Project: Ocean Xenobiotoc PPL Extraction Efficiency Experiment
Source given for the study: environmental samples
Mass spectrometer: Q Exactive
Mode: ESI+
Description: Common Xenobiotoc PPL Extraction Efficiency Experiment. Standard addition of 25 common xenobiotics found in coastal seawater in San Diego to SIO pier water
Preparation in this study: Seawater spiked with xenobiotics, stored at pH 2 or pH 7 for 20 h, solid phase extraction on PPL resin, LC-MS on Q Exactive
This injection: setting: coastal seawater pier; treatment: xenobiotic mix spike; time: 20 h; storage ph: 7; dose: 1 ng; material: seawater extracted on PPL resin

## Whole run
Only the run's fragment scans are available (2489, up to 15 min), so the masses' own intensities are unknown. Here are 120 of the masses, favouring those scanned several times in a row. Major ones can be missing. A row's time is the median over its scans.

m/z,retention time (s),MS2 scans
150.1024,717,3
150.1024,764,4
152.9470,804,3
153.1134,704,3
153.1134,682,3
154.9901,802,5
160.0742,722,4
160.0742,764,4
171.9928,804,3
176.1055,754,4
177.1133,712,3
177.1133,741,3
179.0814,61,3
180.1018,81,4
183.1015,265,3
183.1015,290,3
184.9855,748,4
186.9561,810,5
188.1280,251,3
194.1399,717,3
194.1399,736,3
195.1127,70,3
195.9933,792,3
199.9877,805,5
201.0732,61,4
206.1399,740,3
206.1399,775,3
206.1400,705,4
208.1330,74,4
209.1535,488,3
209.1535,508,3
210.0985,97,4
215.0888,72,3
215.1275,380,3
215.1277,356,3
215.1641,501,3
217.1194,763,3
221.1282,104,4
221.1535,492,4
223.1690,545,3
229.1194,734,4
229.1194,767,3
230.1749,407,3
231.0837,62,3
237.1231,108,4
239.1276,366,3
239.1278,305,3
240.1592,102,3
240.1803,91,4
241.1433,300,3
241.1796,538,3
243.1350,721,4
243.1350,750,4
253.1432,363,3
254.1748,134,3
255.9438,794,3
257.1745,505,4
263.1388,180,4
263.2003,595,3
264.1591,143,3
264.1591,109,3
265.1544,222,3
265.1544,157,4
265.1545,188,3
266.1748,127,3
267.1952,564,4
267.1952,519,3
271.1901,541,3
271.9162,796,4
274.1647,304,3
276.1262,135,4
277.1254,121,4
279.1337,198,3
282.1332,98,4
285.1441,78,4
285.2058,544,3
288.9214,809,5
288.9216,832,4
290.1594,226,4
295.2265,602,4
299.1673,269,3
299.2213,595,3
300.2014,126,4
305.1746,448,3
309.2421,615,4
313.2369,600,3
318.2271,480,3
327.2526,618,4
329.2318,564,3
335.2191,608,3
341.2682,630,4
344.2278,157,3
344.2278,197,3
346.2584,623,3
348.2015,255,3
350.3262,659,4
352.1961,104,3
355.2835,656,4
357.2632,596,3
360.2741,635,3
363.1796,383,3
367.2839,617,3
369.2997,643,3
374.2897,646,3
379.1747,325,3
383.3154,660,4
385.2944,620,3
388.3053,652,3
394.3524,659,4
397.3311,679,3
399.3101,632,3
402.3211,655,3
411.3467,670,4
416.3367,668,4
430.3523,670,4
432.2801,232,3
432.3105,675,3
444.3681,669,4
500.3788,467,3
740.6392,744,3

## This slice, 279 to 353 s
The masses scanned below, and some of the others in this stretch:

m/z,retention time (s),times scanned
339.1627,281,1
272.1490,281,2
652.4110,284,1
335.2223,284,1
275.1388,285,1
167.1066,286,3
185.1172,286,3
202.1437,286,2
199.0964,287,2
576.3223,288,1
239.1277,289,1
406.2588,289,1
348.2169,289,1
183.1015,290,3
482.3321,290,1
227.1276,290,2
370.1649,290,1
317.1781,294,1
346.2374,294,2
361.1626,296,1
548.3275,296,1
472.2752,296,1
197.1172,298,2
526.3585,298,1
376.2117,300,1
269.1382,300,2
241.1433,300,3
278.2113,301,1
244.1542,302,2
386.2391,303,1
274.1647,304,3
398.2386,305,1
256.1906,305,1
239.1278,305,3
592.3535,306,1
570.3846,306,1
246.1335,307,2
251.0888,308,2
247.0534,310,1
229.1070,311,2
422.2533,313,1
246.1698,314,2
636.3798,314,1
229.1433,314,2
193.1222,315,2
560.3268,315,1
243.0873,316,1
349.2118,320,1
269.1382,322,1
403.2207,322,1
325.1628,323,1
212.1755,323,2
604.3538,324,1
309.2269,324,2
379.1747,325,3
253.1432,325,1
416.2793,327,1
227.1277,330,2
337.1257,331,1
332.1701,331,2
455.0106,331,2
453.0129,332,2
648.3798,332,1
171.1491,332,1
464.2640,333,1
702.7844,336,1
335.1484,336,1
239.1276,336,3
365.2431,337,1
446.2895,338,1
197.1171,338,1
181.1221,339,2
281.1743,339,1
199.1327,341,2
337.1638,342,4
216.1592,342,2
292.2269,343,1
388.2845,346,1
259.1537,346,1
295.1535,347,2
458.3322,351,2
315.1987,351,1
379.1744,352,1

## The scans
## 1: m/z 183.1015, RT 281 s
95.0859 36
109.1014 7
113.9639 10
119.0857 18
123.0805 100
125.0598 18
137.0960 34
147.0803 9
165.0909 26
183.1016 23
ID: The ion is C10H15O3+. Confidence 1.00.
Assigned peaks:
m/z 95.0859 C7H11+ (loss of C3H4O3)
m/z 109.1014 C8H13+ (loss of C2H2O3)
m/z 119.0857 C9H11+ (loss of CH2O2 + H2O)
m/z 125.0598 C7H9O2+ (loss of C3H6O)
m/z 137.0960 C9H13O+ (loss of CH2O2)
m/z 147.0803 C10H11O+ (loss of 2 H2O)
m/z 165.0909 C10H13O2+ (loss of H2O)
m/z 183.1016 C10H15O3+ (precursor)

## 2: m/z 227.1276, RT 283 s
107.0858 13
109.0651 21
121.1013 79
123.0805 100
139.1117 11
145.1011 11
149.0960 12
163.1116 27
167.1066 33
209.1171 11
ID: Likely formula C12H18O4 ([M+H]+, ion C12H19O4+). Confidence 0.84.
Assigned peaks:
m/z 107.0858 C8H11+ (loss of C4H8O4)
m/z 109.0651 C7H9O+ (loss of C5H10O3)
m/z 139.1117 C9H15O+ (loss of C3H4O3)
m/z 145.1011 C11H13+
m/z 149.0960 C10H13O+ (loss of C2H6O3)
m/z 163.1116 C11H15O+ (loss of CH2O2 + H2O)
m/z 167.1066 C10H15O2+ (loss of C2H4O2)
m/z 209.1171 C12H17O3+ (loss of H2O)

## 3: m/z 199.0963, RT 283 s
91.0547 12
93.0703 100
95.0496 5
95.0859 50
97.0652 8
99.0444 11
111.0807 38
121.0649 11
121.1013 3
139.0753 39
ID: Likely formula C10H14O4 ([M+H]+, ion C10H15O4+). Confidence 0.82.
Assigned peaks:
m/z 91.0547 C7H7+ (loss of C3H8O4)
m/z 93.0703 C7H9+ (loss of C3H6O4)
m/z 95.0496 C6H7O+ (loss of C4H8O3)
m/z 95.0859 C7H11+ (loss of C3H4O4)
m/z 97.0652 C6H9O+ (loss of C4H6O3)
m/z 99.0444 C5H7O2+ (loss of C5H8O2)
m/z 111.0807 C7H11O+ (loss of C3H4O3)
m/z 121.0649 C8H9O+ (loss of C2H6O3)
m/z 139.0753 C8H11O2+ (loss of C2H4O2)

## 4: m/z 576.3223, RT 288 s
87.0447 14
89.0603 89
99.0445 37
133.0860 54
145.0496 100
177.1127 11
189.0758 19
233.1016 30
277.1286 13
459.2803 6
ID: Likely formula C24H46O14 ([M+NH4]+, ion C24H50NO14+). Confidence 0.98.
Assigned peaks:
m/z 87.0447 C4H7O2+
m/z 89.0603 C4H9O2+
m/z 99.0445 C5H7O2+
m/z 145.0496 C6H9O4+
m/z 177.1127 C8H17O4+
m/z 189.0758 C8H13O5+
m/z 233.1016 C10H17O6+
m/z 277.1286 C12H21O7+
m/z 459.2803 C20H43O11+ (loss of C4H7NO3)
Possible structures for C24H46O14 [M+NH4]+ (probability):
O=C(O)CCC(=O)OCCOCCOCCOCCOCCOCCOCCOCCOCCOCCO (in silico) (0.16)
other (0.84)

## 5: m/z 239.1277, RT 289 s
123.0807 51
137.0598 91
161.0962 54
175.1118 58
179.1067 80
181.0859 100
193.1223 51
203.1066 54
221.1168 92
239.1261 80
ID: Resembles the [M+H-H2O]+ spectrum of artemisinin (CC1CCC2C(C)C(=O)OC3OC4(C)CCC1C32OO4, m/z 265.1434); the precursor differs by -C2H2. Ion formula C13H19O4+. The scaffold is a hypothesis.
Assigned peaks:
m/z 161.0962 C11H13O+ (loss of C2H6O3)
m/z 175.1118 C12H15O+ (loss of CH2O2 + H2O)
m/z 179.1067 C11H15O2+ (loss of C2H4O2)
m/z 181.0859 C10H13O3+ (loss of C3H6O)
m/z 193.1223 C12H17O2+ (loss of CH2O2)
m/z 203.1066 C13H15O2+ (loss of 2 H2O)
m/z 221.1168 C13H17O3+ (loss of H2O)
m/z 239.1261 C13H19O4+ (precursor)

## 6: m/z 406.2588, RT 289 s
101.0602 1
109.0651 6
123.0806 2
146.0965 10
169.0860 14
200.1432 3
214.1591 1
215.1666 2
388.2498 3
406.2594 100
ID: Best ion formula, uncertain: C23H36NO5+. Confidence 0.63. Class: Steroids and steroid derivatives.
Assigned peaks:
m/z 101.0602 C5H9O2+
m/z 109.0651 C7H9O+
m/z 146.0965 C10H12N+
m/z 169.0860 C9H13O3+
m/z 200.1432 C14H18N+
m/z 214.1591 C15H20N+ (loss of C8H16O5)
m/z 215.1666 C15H21N+•
m/z 388.2498 C23H34NO4+ (loss of H2O)
m/z 406.2594 C23H36NO5+ (precursor)
Possible structures for C23H32O5 [M+NH4]+ (probability):
Testosterone hemisuccinate, CC12CCC(=O)C=C1CCC1C2CCC2(C)C(OC(=O)CCC(=O)O)CCC12 (0.18)
other (0.82)

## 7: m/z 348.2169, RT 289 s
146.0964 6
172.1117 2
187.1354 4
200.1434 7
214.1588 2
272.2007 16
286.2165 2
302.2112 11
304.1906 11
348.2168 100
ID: Likely formula C20H29NO4 ([M+H]+, ion C20H30NO4+). Confidence 0.70.
Assigned peaks:
m/z 146.0964 C10H12N+
m/z 172.1117 C12H14N+ (loss of C8H16O4)
m/z 187.1354 C13H17N+•
m/z 200.1434 C14H18N+ (loss of C6H12O4)
m/z 214.1588 C15H20N+ (loss of C5H10O4)
m/z 272.2007 C18H26NO+ (loss of C2H4O3)
m/z 286.2165 C19H28NO+ (loss of CH2O3)
m/z 302.2112 C19H28NO2+ (loss of CH2O2)
m/z 304.1906 C18H26NO3+ (loss of C2H4O)
m/z 348.2168 C20H30NO4+ (precursor)

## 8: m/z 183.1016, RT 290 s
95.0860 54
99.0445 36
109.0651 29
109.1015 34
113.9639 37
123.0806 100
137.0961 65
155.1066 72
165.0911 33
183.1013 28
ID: The ion is C10H15O3+. Confidence 1.00.
Assigned peaks:
m/z 95.0860 C7H11+ (loss of C3H4O3)
m/z 99.0445 C5H7O2+ (loss of C5H8O)
m/z 109.0651 C7H9O+ (loss of C3H6O2)
m/z 109.1015 C8H13+ (loss of C2H2O3)
m/z 137.0961 C9H13O+ (loss of CH2O2)
m/z 155.1066 C9H15O2+ (loss of CO)
m/z 165.0911 C10H13O2+ (loss of H2O)
m/z 183.1013 C10H15O3+ (precursor)

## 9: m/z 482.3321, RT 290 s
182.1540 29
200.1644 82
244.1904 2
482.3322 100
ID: The ion is C23H48NO9+. Confidence 0.91.
Assigned peaks:
m/z 182.1540 C11H20NO+
m/z 200.1644 C11H22NO2+
m/z 482.3322 C23H48NO9+ (precursor)

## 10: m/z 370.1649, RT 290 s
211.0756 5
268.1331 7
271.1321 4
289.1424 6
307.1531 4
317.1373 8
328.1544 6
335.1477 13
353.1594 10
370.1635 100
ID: The ion is C21H24NO5+. Another ion of the same compound would help confirm this.

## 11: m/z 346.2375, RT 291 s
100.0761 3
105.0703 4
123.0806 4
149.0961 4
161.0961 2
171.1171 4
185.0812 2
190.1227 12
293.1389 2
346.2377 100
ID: The ion is C21H32NO3+. Confidence 0.95.
Assigned peaks:
m/z 100.0761 C5H10NO+
m/z 105.0703 C8H9+
m/z 149.0961 C10H13O+ (loss of C11H19NO2)
m/z 161.0961 C11H13O+ (loss of C10H19NO2)
m/z 171.1171 C13H15+ (loss of C8H17NO3)
m/z 190.1227 C12H16NO+ (loss of C9H16O2)
m/z 346.2377 C21H32NO3+ (precursor)

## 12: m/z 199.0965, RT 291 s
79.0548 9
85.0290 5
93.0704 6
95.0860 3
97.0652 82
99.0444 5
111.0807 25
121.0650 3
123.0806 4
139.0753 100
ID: The ion is C10H15O4+. Confidence 1.00.
Assigned peaks:
m/z 79.0548 C6H7+ (loss of C4H8O4)
m/z 85.0290 C4H5O2+ (loss of C6H10O2)
m/z 93.0704 C7H9+ (loss of C3H6O4)
m/z 97.0652 C6H9O+ (loss of C4H6O3)
m/z 99.0444 C5H7O2+ (loss of C5H8O2)
m/z 111.0807 C7H11O+ (loss of C3H4O3)
m/z 139.0753 C8H11O2+ (loss of C2H4O2)

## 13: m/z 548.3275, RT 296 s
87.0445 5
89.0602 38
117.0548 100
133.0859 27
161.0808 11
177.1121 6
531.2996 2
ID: [M+NH4]+ of C23H46O13, probably COC(=O)COCCOCCOCCOCCOCCOCCOCCOCCOCCOCCO. Confidence 0.73. Class: Carboxylic acids and derivatives.
Assigned peaks:
m/z 87.0445 C4H7O2+
m/z 89.0602 C4H9O2+ (*CCOCCO)
m/z 117.0548 C5H9O3+
m/z 161.0808 C7H13O4+
m/z 177.1121 C8H17O4+ (*CCOCCOCCOCCO)
Possible structures for C23H46O13 [M+NH4]+ (probability):
COC(=O)COCCOCCOCCOCCOCCOCCOCCOCCOCCOCCO (0.73)
O=C(O)CCOCCOCCOCCOCCOCCOCCOCCOCCOCCOCCO (0.04)
other (0.23)

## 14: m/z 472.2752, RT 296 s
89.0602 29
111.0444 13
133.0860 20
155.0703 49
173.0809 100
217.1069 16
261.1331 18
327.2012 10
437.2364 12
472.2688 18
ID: Tentatively O=C(O)CCCCC(=O)OCCOCCOCCOCCOCCOCCOCCO or a related isomer (C20H38O11, [M+NH4]+). Confidence 0.51.
Assigned peaks:
m/z 89.0602 C4H9O2+
m/z 111.0444 C6H7O2+
m/z 155.0703 C8H11O3+
m/z 173.0809 C8H13O4+
m/z 217.1069 C10H17O5+
m/z 327.2012 C14H31O8+ (loss of C6H11NO3)
Possible structures for C20H38O11 [M+NH4]+ (probability):
O=C(O)CCCCC(=O)OCCOCCOCCOCCOCCOCCOCCO (0.42)
other (0.58)

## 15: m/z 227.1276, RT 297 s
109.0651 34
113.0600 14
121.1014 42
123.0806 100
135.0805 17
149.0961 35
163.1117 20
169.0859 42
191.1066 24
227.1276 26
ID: The ion is C12H19O4+. Confidence 1.00.
Assigned peaks:
m/z 109.0651 C7H9O+ (loss of C5H10O3)
m/z 113.0600 C6H9O2+ (loss of C6H10O2)
m/z 135.0805 C9H11O+ (loss of C3H8O3)
m/z 149.0961 C10H13O+ (loss of C2H6O3)
m/z 163.1117 C11H15O+ (loss of CH2O2 + H2O)
m/z 169.0859 C9H13O3+ (loss of C3H6O)
m/z 191.1066 C12H15O2+ (loss of 2 H2O)
m/z 227.1276 C12H19O4+ (precursor)

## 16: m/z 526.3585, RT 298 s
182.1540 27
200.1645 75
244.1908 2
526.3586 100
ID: Best ion formula, uncertain: C25H52NO10+. Confidence 0.79.
Assigned peaks:
m/z 182.1540 C11H20NO+
m/z 200.1645 C11H22NO2+
m/z 526.3586 C25H52NO10+ (precursor)

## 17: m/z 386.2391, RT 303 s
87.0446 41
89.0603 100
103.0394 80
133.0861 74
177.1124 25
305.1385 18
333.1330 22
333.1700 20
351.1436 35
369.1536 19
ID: By mass alone: 103.0394 C4H7O3+, 89.0603 C4H9O2+, 87.0446 C4H7O2+. Often a marker: 89.0603 (polyethylene glycol unit); isomers are possible. No formula scored well. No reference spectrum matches.

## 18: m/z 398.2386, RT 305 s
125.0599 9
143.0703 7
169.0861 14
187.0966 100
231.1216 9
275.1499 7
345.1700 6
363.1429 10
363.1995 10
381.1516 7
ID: By mass alone: 143.0703 C7H11O3+, 125.0599 C7H9O2+. Ranked ion formulas (unconfirmed): C17H36NO9+ 0.41. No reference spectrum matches.

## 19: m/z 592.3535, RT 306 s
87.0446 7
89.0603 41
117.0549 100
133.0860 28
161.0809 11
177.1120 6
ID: [M+NH4]+ of C25H50O14, probably COC(=O)COCCOCCOCCOCCOCCOCCOCCOCCOCCOCCOCCO. Confidence 0.74. Class: Carboxylic acids and derivatives.
Assigned peaks:
m/z 87.0446 C4H7O2+
m/z 89.0603 C4H9O2+ (*CCOCCO)
m/z 117.0549 C5H9O3+
m/z 161.0809 C7H13O4+
m/z 177.1120 C8H17O4+ (*CCOCCOCCOCCO)
Possible structures for C25H50O14 [M+NH4]+ (probability):
COC(=O)COCCOCCOCCOCCOCCOCCOCCOCCOCCOCCOCCO (0.74)
other (0.26)

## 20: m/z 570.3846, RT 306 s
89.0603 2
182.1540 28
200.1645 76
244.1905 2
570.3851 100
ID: Best ion formula, uncertain: C27H56NO11+. Confidence 0.81.
Assigned peaks:
m/z 182.1540 C11H20NO+
m/z 200.1645 C11H22NO2+
m/z 570.3851 C27H56NO11+ (precursor)

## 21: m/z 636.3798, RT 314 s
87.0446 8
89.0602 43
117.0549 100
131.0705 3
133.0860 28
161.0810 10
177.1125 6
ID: [M+NH4]+ of C27H54O15, probably COC(=O)COCCOCCOCCOCCOCCOCCOCCOCCOCCOCCOCCOCCO. Confidence 0.73. Class: Carboxylic acids and derivatives.
Assigned peaks:
m/z 87.0446 C4H7O2+
m/z 89.0602 C4H9O2+ (*CCOCCO)
m/z 117.0549 C5H9O3+
m/z 161.0810 C7H13O4+
m/z 177.1125 C8H17O4+ (*CCOCCOCCOCCO)
Possible structures for C27H54O15 [M+NH4]+ (probability):
COC(=O)COCCOCCOCCOCCOCCOCCOCCOCCOCCOCCOCCOCCO (0.73)
O=C(O)CCOCCOCCOCCOCCOCCOCCOCCOCCOCCOCCOCCOCCO (0.06)
other (0.21)

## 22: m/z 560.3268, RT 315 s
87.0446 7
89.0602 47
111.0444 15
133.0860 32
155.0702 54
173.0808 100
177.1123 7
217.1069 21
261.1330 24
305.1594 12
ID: Tentatively O=C(O)CCCCC(=O)OCCOCCOCCOCCOCCOCCOCCOCCOCCO or a related isomer (C24H46O13, [M+NH4]+). Confidence 0.51.
Assigned peaks:
m/z 87.0446 C4H7O2+
m/z 89.0602 C4H9O2+
m/z 111.0444 C6H7O2+
m/z 155.0702 C8H11O3+
m/z 173.0808 C8H13O4+
m/z 177.1123 C8H17O4+
m/z 217.1069 C10H17O5+
m/z 261.1330 C12H21O6+
m/z 305.1594 C14H25O7+
Possible structures for C24H46O13 [M+NH4]+ (probability):
O=C(O)CCCCC(=O)OCCOCCOCCOCCOCCOCCOCCOCCOCCO (0.41)
other (0.59)

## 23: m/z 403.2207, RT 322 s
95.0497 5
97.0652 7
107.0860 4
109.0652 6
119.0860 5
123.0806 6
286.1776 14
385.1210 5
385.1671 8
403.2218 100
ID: By mass alone: 119.0860 C9H11+, 109.0652 C7H9O+, 107.0860 C8H11+, 97.0652 C6H9O+, 95.0497 C6H7O+. No formula scored well. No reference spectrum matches.

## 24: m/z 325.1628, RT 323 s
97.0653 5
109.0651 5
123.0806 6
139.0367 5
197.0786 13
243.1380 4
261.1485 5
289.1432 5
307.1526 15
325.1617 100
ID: Likely formula C15H26O6 ([M+Na]+, ion C15H26NaO6+). This scan alone may not settle the call. Confidence 0.82.
Assigned peaks:
m/z 97.0653 C6H9O+
m/z 109.0651 C7H9O+
m/z 139.0367 C5H8NaO3+ (loss of C10H18O3)
m/z 197.0786 C8H14NaO4+ (loss of C7H12O2)
m/z 307.1526 C15H24NaO5+ (loss of H2O)
m/z 325.1617 C15H26NaO6+ (precursor)

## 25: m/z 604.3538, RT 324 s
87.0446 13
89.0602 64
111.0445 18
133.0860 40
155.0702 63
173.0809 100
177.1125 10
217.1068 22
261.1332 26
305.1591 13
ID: Tentatively O=C(O)CCCCC(=O)OCCOCCOCCOCCOCCOCCOCCOCCOCCOCCO or a related isomer (C26H50O14, [M+NH4]+). Confidence 0.51.
Assigned peaks:
m/z 87.0446 C4H7O2+
m/z 89.0602 C4H9O2+
m/z 111.0445 C6H7O2+
m/z 155.0702 C8H11O3+
m/z 173.0809 C8H13O4+
m/z 177.1125 C8H17O4+
m/z 217.1068 C10H17O5+
m/z 261.1332 C12H21O6+
Possible structures for C26H50O14 [M+NH4]+ (probability):
O=C(O)CCCCC(=O)OCCOCCOCCOCCOCCOCCOCCOCCOCCOCCO (0.43)
other (0.57)

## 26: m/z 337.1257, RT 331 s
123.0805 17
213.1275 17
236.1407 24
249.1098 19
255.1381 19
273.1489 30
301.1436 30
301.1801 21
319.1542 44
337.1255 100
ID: Best ion formula, uncertain: C15H22NaO7+. Another ion of the same compound would help confirm this. Confidence 0.90.
Assigned peaks:
m/z 236.1407 C14H20O3+•
m/z 249.1098 C12H18NaO4+ (loss of C3H4O3)
m/z 337.1255 C15H22NaO7+ (precursor)

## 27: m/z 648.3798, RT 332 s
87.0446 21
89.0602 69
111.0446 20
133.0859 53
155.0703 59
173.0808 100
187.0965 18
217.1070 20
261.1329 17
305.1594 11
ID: Tentatively O=C(O)CCCCC(=O)OCCOCCOCCOCCOCCOCCOCCOCCOCCOCCOCCO or a related isomer (C28H54O15, [M+NH4]+). Confidence 0.52.
Assigned peaks:
m/z 87.0446 C4H7O2+
m/z 89.0602 C4H9O2+
m/z 111.0446 C6H7O2+
m/z 155.0703 C8H11O3+
m/z 173.0808 C8H13O4+
m/z 187.0965 C9H15O4+
m/z 217.1070 C10H17O5+
m/z 261.1329 C12H21O6+
m/z 305.1594 C14H25O7+
Possible structures for C28H54O15 [M+NH4]+ (probability):
O=C(O)CCCCC(=O)OCCOCCOCCOCCOCCOCCOCCOCCOCCOCCOCCO (0.43)
other (0.57)

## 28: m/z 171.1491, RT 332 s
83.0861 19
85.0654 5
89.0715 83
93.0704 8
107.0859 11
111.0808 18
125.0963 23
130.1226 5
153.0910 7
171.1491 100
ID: Likely formula C9H18N2O ([M+H]+, ion C9H19N2O+). Confidence 0.87.
Assigned peaks:
m/z 83.0861 C6H11+ (loss of C3H8N2O)
m/z 85.0654 C5H9O+ (loss of C4H10N2)
m/z 89.0715 C3H9N2O+ (loss of C6H10)
m/z 93.0704 C7H9+
m/z 107.0859 C8H11+
m/z 111.0808 C7H11O+ (loss of C2H8N2)
m/z 125.0963 C8H13O+ (loss of CH6N2)
m/z 130.1226 C7H16NO+ (loss of C2H3N)
m/z 171.1491 C9H19N2O+ (precursor)
Possible structures for C9H18N2O [M+H]+ (probability):
3-Cyclohexyl-1,1-dimethylurea, CN(C)C(=O)NC1CCCCC1 (0.24)
1-Cyclohexyl-3-ethylurea, CCNC(=O)NC1CCCCC1 (0.05)
other (0.71)

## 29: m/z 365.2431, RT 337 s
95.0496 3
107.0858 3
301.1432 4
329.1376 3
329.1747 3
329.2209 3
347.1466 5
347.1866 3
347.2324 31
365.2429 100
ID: Best ion formula, uncertain: C20H33N2O4+.

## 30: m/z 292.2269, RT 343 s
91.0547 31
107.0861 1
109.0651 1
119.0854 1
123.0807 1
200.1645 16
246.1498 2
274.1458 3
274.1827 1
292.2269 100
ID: Likely formula C18H30NO2 ([M]+, ion C18H30NO2+). Confidence 0.88.
Assigned peaks:
m/z 91.0547 C7H7+
m/z 107.0861 C8H11+ (loss of C10H19NO2)
m/z 119.0854 C9H11+ (loss of C9H19NO2)
m/z 200.1645 C11H22NO2+ (loss of C7H8)
m/z 292.2269 C18H30NO2+ (precursor)
Possible structures for C18H30NO2 [M]+ (probability):
C[N+](C)(CCCCCCCCC(=O)O)Cc1ccccc1 (in silico) (0.21)
other (0.79)

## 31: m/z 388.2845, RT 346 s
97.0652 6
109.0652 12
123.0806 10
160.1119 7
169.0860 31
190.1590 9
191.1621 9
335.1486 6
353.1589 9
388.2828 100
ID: Ranked ion formulas (unconfirmed): C24H38NO3+ 0.66. If right, neutral C24H37NO3, [M+H]+. Assuming C24H38NO3+: fragments: 190.1590 C13H20N+, 169.0860 C9H13O3+, 160.1119 C11H14N+, 109.0652 C7H9O+, 97.0652 C6H9O+. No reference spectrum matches.

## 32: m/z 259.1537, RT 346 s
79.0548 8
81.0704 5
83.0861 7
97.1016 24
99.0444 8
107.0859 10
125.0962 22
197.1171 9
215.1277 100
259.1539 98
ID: [M+H]+ of C13H22O5; best candidate, uncertain: 1,4,7-trioxacyclohexadecane-8,16-dione, O=C1CCCCCCCC(=O)OCCOCCO1. Confidence 0.55.
Assigned peaks:
m/z 79.0548 C6H7+ (loss of C7H16O5)
m/z 81.0704 C6H9+ (loss of C7H14O5)
m/z 83.0861 C6H11+ (loss of C7H12O5)
m/z 97.1016 C7H13+ (loss of C6H10O5)
m/z 99.0444 C5H7O2+ (loss of C8H16O3)
m/z 107.0859 C8H11+ (loss of C5H12O5)
m/z 125.0962 C8H13O+ (loss of C5H10O4)
m/z 197.1171 C11H17O3+ (loss of C2H6O2)
m/z 215.1277 C11H19O4+ (loss of C2H4O)
m/z 259.1539 C13H23O5+ (precursor)
Possible structures (probability):
1,4,7-trioxacyclohexadecane-8,16-dione, O=C1CCCCCCCC(=O)OCCOCCO1 as [M+H]+ (0.55)
9-[2-(2-hydroxyethoxy)ethoxy]-9-oxononanoic acid, O=C(O)CCCCCCCC(=O)OCCOCCO as [M+H-H2O]+ (0.05)
bis(2-hydroxyethyl) nonanedioate, O=C(CCCCCCCC(=O)OCCO)OCCO as [M+H-H2O]+ (0.04)
other (0.36)

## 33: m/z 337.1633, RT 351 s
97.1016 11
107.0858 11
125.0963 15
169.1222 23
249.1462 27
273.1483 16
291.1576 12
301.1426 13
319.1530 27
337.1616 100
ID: Losses from the precursor: H2O to 319.1530, 2 H2O to 301.1426, CH2O2 to 291.1576, CH2O2 + H2O to 273.1483. By mass alone: 169.1222 C10H17O2+, 125.0963 C8H13O+, 107.0858 C8H11+, 97.1016 C7H13+. No formula scored well. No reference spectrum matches.

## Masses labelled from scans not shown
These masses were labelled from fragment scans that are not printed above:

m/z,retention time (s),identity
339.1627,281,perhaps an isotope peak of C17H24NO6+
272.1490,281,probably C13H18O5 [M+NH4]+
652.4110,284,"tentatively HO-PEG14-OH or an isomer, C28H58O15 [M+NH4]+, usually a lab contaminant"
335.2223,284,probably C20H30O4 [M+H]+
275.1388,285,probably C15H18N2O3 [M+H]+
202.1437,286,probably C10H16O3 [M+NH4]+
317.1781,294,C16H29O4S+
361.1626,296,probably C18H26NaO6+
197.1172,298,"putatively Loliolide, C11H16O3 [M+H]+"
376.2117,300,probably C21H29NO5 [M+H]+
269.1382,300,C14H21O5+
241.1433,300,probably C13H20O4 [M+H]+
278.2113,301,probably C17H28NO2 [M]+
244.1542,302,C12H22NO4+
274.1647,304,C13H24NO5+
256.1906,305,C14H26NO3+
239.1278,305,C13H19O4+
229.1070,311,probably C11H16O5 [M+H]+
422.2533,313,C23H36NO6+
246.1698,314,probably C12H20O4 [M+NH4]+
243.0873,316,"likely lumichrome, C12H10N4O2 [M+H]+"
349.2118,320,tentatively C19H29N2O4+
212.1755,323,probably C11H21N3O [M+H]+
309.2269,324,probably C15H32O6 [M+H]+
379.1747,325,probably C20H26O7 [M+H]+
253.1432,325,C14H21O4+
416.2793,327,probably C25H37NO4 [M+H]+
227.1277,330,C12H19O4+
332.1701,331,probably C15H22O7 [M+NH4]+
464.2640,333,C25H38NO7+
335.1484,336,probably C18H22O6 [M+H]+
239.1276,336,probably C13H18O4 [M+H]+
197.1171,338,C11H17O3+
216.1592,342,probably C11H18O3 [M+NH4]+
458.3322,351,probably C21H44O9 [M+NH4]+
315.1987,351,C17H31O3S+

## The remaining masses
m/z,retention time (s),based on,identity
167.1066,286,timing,probably [M+H-H2O]+ of the molecule that gives 202.1437 (C10H16O3)
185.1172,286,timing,probably [M+H]+ of the molecule that gives 202.1437 (C10H16O3)
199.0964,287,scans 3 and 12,probably C10H14O4 [M+H]+
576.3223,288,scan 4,probably C24H46O14 [M+NH4]+
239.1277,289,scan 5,C13H19O4+
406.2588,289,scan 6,tentatively C23H36NO5+
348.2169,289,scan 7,probably C20H29NO4 [M+H]+
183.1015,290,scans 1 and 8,C10H15O3+
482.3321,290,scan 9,"C23H48NO9+, in a PEG-type series, so probably a contaminant"
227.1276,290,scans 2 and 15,probably C12H18O4 [M+H]+
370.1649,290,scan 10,probably C21H24NO5+
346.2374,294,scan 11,C21H32NO3+
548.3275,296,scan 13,"likely COC(=O)COCCOCCOCCOCCOCCOCCOCCOCCOCCOCCO, C23H46O13 [M+NH4]+, usually a lab contaminant"
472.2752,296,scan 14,"tentatively O=C(O)CCCCC(=O)OCCOCCOCCOCCOCCOCCOCCO or an isomer, C20H38O11 [M+NH4]+, usually a lab contaminant"
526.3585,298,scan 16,"tentatively C25H52NO10+, in a PEG-type series, so probably a contaminant"
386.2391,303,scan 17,unknown
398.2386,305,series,"probably an ethoxylated polymer, in a series 44.026 Da apart in neutral mass"
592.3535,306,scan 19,"likely COC(=O)COCCOCCOCCOCCOCCOCCOCCOCCOCCOCCOCCO, C25H50O14 [M+NH4]+, usually a lab contaminant"
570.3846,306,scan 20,"tentatively C27H56NO11+, in a PEG-type series, so probably a contaminant"
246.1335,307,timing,probably [M+NH4]+ of the molecule that gives 229.1070 (C11H16O5)
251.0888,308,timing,probably [M+Na]+ of the molecule that gives 229.1070 (C11H16O5)
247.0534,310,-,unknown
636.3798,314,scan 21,"likely COC(=O)COCCOCCOCCOCCOCCOCCOCCOCCOCCOCCOCCOCCO, C27H54O15 [M+NH4]+, usually a lab contaminant"
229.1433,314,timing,probably [M+H]+ of the molecule that gives 246.1698 (C12H20O4)
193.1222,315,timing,probably [M+H-2H2O]+ of the molecule that gives 246.1698 (C12H20O4)
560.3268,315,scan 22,"tentatively O=C(O)CCCCC(=O)OCCOCCOCCOCCOCCOCCOCCOCCOCCO or an isomer, C24H46O13 [M+NH4]+, usually a lab contaminant"
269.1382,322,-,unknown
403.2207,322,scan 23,unknown
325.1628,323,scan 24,probably C15H26O6 [M+Na]+
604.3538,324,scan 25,"tentatively O=C(O)CCCCC(=O)OCCOCCOCCOCCOCCOCCOCCOCCOCCOCCO or an isomer, C26H50O14 [M+NH4]+, usually a lab contaminant"
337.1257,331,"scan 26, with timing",probably [M+Na]+ of the molecule that gives 332.1701 (C15H22O7)
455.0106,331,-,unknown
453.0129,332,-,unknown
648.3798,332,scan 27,"tentatively O=C(O)CCCCC(=O)OCCOCCOCCOCCOCCOCCOCCOCCOCCOCCOCCO or an isomer, C28H54O15 [M+NH4]+, usually a lab contaminant"
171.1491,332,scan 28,probably C9H18N2O [M+H]+
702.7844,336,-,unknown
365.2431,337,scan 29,tentatively C20H33N2O4+
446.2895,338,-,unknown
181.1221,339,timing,probably [M+H-H2O]+ of the molecule that gives 216.1592 (C11H18O3)
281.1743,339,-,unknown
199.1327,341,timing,probably [M+H]+ of the molecule that gives 216.1592 (C11H18O3)
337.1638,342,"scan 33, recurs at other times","unknown (perhaps background, or a peak's tail)"
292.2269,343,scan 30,probably C18H30NO2 [M]+
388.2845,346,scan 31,unknown
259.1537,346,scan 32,"tentatively 1,4,7-trioxacyclohexadecane-8,16-dione, C13H22O5 [M+H]+, usually a lab contaminant"
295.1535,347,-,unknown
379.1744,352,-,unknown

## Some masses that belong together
- At 286 s, 3 masses probably come from one molecule, C10H16O3: 202.1437 [M+NH4]+, 185.1172 [M+H]+ and 167.1066 [M+H-H2O]+.
- At 311 s, 3 masses probably come from one molecule, C11H16O5: 229.1070 [M+H]+, 251.0888 [M+Na]+ and 246.1335 [M+NH4]+.
- At 314 s, 3 masses probably come from one molecule, C12H20O4: 246.1698 [M+NH4]+, 229.1433 [M+H]+ and 193.1222 [M+H-2H2O]+.
- At 331 s, 2 masses probably come from one molecule, C15H22O7: 332.1701 [M+NH4]+ and 337.1257 [M+Na]+.
- At 342 s, 3 masses probably come from one molecule, C11H18O3: 216.1592 [M+NH4]+, 199.1327 [M+H]+ and 181.1221 [M+H-H2O]+.